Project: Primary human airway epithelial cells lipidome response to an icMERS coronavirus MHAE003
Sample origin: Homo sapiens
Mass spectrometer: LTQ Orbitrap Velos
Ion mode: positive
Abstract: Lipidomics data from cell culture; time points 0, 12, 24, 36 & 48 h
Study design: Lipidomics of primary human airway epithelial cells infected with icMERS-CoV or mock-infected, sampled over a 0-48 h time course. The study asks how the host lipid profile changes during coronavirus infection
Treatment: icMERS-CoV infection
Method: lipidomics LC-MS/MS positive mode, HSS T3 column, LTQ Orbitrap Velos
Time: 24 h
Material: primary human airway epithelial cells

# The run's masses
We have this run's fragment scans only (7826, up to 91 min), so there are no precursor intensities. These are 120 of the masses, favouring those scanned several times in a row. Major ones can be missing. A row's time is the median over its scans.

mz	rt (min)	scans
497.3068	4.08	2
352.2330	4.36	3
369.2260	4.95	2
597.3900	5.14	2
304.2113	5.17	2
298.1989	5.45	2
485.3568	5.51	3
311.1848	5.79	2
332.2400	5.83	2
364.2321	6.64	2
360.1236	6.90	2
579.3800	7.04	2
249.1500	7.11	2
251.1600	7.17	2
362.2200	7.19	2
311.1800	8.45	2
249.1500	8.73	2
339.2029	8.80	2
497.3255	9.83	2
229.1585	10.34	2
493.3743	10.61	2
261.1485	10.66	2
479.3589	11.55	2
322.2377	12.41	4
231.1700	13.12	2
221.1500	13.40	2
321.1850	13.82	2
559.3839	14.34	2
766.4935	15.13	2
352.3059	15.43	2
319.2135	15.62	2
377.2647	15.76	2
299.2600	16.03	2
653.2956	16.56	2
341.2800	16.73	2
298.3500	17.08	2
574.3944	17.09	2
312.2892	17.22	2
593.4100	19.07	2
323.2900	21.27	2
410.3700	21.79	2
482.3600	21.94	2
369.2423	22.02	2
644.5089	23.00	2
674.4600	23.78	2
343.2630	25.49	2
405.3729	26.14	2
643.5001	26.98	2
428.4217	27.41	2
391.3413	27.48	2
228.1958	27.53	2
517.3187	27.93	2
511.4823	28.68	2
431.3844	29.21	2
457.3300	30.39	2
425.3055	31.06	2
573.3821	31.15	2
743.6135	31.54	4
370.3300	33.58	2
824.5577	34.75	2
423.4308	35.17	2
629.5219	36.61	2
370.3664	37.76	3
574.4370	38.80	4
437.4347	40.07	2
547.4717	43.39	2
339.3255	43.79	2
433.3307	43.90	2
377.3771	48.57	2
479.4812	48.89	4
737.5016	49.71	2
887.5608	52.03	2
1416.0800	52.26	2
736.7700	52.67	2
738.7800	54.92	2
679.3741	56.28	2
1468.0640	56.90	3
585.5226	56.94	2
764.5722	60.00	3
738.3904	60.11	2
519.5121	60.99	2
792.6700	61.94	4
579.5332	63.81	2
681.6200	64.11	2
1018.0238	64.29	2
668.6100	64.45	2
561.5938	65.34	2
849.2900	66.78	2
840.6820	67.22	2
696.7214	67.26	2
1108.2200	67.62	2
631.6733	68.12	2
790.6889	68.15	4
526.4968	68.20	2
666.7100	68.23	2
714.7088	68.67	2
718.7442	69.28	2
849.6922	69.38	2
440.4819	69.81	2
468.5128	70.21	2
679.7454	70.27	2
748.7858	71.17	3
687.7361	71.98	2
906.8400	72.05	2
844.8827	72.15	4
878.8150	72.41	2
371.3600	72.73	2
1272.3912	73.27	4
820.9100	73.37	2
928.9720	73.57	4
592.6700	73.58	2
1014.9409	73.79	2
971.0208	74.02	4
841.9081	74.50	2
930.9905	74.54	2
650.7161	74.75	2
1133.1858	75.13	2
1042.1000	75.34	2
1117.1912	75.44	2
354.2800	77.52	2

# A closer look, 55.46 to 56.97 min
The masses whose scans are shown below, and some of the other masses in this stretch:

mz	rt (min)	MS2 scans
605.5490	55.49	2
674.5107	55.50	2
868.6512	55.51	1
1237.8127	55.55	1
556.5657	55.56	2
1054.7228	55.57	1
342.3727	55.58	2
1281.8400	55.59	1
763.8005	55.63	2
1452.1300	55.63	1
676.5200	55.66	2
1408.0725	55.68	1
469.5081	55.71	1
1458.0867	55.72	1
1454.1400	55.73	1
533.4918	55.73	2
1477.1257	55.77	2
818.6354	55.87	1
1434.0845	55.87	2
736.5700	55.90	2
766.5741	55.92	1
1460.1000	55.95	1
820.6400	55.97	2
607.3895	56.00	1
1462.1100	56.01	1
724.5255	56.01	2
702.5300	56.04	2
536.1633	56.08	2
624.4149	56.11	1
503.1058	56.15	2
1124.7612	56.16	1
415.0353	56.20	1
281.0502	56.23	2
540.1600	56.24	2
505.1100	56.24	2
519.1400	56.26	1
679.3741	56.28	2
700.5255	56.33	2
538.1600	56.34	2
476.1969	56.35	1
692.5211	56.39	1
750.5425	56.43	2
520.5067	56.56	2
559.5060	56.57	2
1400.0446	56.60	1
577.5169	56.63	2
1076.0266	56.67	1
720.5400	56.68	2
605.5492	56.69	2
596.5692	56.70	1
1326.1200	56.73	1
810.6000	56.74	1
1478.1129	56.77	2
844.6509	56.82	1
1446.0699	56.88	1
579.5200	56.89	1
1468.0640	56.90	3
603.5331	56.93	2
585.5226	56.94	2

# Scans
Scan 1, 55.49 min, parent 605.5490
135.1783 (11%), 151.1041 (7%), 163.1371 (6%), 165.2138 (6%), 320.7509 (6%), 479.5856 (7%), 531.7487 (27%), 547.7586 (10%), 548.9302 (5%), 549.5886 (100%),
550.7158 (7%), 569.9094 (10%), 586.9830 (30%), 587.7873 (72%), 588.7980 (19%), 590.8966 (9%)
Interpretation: Reads as inorganic or metal-containing ion.

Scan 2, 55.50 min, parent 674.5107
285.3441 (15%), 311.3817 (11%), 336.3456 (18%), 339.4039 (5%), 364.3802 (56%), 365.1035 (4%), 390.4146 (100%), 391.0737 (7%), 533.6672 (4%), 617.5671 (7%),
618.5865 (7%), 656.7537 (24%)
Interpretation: Tentative composition C37H73NO7P+. Some main peaks are unassigned, so the spectrum may be mixed.

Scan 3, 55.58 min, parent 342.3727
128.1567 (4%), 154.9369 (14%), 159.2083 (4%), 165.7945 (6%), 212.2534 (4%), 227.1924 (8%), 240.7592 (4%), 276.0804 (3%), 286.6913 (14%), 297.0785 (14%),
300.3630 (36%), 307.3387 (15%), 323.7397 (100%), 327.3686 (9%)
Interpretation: Composition C22H48NO+; not identified further. A better scan would help confirm this. Some main peaks are unassigned, so the spectrum may be mixed.

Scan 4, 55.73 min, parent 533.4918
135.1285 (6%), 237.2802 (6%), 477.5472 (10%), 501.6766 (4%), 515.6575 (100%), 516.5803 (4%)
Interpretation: Composition C35H65O3+; not identified further. A better scan would help confirm this. Some main peaks are unassigned, so the spectrum may be mixed.

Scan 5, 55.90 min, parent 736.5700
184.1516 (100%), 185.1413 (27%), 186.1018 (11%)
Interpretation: Tentative composition C43H78NO8+. Some main peaks are unassigned, so the spectrum may be mixed.

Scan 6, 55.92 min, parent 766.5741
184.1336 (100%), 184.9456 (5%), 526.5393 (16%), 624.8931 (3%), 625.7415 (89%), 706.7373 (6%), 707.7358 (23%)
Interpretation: Probably PC 36:3, C44H82NO8P, as [M+H-H2O]+.

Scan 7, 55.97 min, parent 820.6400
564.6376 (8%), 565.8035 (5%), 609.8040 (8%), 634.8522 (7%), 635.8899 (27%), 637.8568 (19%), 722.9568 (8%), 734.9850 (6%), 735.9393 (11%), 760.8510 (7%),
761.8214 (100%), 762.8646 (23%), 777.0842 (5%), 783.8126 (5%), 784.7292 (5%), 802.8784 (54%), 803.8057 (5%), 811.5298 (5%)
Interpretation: Tentative composition C45H91NO9P+. A better scan would help confirm this. Some main peaks are unassigned, so the spectrum may be mixed.

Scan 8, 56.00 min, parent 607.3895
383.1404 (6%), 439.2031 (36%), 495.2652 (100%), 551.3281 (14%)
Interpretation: Likely formula C38H55O4P ([M+H]+, ion C38H56O4P+). Likely class: Organic phosphoric acids and derivatives.
Possible structures for C38H55O4P [M+H]+ (probability):
- CC(C)(C)c1ccc(OP(=O)(Oc2ccc(C(C)(C)C)cc2C(C)(C)C)Oc2ccc(C(C)(C)C)cc2C(C)(C)C)cc1 (in silico) (16%)
- (2-tert-butylphenyl) bis(2,4-ditert-butylphenyl) phosphate, CC(C)(C)c1ccc(OP(=O)(Oc2ccccc2C(C)(C)C)Oc2ccc(C(C)(C)C)cc2C(C)(C)C)c(C(C)(C)C)c1 (4%)
- not listed (80%)
Peak assignments:
- 551.3281: C34H48O4P+ loss of C4H8
- 495.2652: C30H40O4P+
- 439.2031: C26H32O4P+
- 383.1404: C22H24O4P+

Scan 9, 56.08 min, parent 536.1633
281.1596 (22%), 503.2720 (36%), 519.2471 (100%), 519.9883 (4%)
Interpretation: Reads as siloxane background ion. A better scan would help confirm this.

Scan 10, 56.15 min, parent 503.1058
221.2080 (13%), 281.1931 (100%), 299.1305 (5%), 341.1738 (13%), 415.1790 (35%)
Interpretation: Reads as siloxane background ion. A better scan would help confirm this.

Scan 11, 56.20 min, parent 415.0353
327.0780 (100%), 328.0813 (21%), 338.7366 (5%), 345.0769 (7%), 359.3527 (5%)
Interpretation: Reads as inorganic or metal-containing ion. A better scan would help confirm this.

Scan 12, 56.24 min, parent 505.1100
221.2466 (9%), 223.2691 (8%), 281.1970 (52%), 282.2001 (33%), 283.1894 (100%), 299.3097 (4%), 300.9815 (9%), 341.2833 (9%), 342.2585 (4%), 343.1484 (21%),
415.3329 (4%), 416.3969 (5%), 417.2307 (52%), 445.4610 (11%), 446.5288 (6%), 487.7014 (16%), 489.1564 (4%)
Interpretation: Reads as siloxane background ion. A better scan would help confirm this.

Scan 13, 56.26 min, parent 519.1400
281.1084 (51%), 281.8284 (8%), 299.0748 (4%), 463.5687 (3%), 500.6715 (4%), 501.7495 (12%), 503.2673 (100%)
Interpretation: Reads as siloxane background ion. A better scan would help confirm this.

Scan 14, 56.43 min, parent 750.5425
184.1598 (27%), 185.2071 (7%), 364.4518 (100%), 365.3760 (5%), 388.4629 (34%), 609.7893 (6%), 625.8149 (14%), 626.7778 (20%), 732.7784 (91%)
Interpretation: Tentative composition C43H77NO7P+. Some main peaks are unassigned, so the spectrum may be mixed.

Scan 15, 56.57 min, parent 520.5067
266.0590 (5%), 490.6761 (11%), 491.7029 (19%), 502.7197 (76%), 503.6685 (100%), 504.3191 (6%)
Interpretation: Reads as inorganic or metal-containing ion.

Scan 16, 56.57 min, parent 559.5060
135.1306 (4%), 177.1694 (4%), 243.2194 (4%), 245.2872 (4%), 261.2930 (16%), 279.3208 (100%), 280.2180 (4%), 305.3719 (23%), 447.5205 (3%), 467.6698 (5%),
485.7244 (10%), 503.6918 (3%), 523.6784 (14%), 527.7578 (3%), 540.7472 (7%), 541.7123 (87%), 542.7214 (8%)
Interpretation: Tentative composition C37H67O3+. Another ion of the same compound would help confirm this. Some main peaks are unassigned, so the spectrum may be mixed.

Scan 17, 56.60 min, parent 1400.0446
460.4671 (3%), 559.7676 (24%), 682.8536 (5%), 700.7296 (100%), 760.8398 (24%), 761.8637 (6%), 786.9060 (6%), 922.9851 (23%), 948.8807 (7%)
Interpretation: Tentative composition C78H149N2O14P2+. Another ion of the same compound would help confirm this. Some main peaks are unassigned, so the spectrum may be mixed.

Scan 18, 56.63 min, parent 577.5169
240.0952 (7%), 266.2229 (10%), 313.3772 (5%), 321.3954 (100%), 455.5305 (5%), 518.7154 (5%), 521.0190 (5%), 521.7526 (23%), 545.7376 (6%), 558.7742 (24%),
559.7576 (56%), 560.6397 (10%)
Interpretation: Composition C37H69O4+; not identified further. A better scan would help confirm this.

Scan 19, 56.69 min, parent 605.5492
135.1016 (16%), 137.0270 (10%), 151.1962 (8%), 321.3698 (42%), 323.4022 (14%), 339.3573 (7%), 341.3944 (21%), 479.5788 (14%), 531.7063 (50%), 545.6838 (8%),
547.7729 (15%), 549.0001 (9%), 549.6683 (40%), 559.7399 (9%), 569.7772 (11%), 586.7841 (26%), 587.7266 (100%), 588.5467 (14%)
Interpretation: Composition C39H73O4+; not identified further. A better scan would help confirm this.

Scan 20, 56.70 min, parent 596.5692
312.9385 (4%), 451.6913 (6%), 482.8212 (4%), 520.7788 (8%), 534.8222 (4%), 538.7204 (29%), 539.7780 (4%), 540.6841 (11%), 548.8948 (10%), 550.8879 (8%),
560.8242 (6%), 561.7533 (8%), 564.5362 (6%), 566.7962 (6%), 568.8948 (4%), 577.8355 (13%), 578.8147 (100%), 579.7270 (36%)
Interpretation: Reads as inorganic or metal-containing ion.

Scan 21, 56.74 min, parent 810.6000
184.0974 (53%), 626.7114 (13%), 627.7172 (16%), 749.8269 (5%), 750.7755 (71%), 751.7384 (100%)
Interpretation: Tentative composition C46H85NO8P+. Some main peaks are unassigned, so the spectrum may be mixed.

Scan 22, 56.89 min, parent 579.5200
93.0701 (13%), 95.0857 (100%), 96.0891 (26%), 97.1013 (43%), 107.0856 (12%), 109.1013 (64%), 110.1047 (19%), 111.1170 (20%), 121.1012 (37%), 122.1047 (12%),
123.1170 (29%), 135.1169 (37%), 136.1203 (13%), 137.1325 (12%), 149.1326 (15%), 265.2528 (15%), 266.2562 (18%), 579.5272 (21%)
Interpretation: Fragments with one fitting formula: 149.1326 C11H17+, 137.1325 C10H17+, 135.1169 C10H15+, 123.1170 C9H15+, 121.1012 C9H13+, 111.1170 C8H15+, 109.1013 C8H13+, 107.0856 C8H11+, 97.1013 C7H13+, 95.0857 C7H11+, 93.0701 C7H9+. Ranked ion formulas (unconfirmed): C34H67N4O3+ 0.08. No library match.

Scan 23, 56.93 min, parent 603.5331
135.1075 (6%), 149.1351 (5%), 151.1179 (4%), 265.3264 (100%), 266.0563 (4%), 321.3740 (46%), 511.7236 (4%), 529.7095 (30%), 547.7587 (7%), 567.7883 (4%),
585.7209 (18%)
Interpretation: Tentative composition C39H71O4+.

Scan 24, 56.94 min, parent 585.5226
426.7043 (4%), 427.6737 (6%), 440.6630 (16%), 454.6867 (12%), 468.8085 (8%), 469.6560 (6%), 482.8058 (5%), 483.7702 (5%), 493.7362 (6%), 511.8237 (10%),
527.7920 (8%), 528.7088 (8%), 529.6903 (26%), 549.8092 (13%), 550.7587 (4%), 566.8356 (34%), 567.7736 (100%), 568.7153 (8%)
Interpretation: Reads as inorganic or metal-containing ion.

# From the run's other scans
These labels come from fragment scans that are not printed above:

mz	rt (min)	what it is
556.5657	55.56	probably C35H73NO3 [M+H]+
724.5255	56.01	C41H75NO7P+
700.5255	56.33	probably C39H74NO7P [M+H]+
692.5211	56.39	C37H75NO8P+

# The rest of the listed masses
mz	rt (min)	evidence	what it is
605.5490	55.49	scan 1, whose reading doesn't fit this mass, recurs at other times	unknown (perhaps background, or a peak's tail)
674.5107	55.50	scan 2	tentatively C37H73NO7P+ (the spectrum may be mixed)
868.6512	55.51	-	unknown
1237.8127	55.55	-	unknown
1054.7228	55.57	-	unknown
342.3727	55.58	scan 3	probably C22H48NO+ (the spectrum may be mixed)
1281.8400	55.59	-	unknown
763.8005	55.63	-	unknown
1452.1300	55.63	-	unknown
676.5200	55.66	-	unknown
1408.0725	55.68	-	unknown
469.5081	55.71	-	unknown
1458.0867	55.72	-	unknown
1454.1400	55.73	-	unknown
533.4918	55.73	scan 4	probably C35H65O3+ (the spectrum may be mixed)
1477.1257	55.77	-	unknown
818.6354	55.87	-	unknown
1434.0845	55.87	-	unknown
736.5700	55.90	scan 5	tentatively C43H78NO8+ (the spectrum may be mixed)
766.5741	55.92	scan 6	likely PC 36:3, C44H82NO8P [M+H-H2O]+
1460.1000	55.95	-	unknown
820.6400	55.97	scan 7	tentatively C45H91NO9P+ (the spectrum may be mixed)
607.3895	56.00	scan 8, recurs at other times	probably C38H55O4P [M+H]+ (perhaps background, or a peak's tail)
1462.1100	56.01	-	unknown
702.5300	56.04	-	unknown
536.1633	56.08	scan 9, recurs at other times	probably a siloxane background ion (perhaps background, or a peak's tail)
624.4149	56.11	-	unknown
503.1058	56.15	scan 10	probably a siloxane background ion
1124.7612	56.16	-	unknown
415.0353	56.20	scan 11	probably an inorganic or metal-containing ion
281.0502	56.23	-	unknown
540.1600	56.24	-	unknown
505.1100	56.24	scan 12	probably a siloxane background ion
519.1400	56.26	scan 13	probably a siloxane background ion
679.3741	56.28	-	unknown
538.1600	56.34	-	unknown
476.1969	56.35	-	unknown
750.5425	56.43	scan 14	tentatively C43H77NO7P+ (the spectrum may be mixed)
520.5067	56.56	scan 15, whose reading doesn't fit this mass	unknown
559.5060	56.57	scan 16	tentatively C37H67O3+ (the spectrum may be mixed)
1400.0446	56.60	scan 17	tentatively C78H149N2O14P2+ (the spectrum may be mixed)
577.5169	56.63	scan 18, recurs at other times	probably C37H69O4+ (perhaps background, or a peak's tail)
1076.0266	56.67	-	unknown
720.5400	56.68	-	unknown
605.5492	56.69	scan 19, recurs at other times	probably C39H73O4+ (perhaps background, or a peak's tail)
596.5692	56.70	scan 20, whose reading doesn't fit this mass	unknown
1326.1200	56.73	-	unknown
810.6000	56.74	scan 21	tentatively C46H85NO8P+ (the spectrum may be mixed)
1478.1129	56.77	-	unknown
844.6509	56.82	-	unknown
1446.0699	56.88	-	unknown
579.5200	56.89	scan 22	unknown
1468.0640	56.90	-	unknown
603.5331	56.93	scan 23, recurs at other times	tentatively C39H71O4+ (perhaps background, or a peak's tail)
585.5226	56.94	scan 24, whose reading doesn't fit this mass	unknown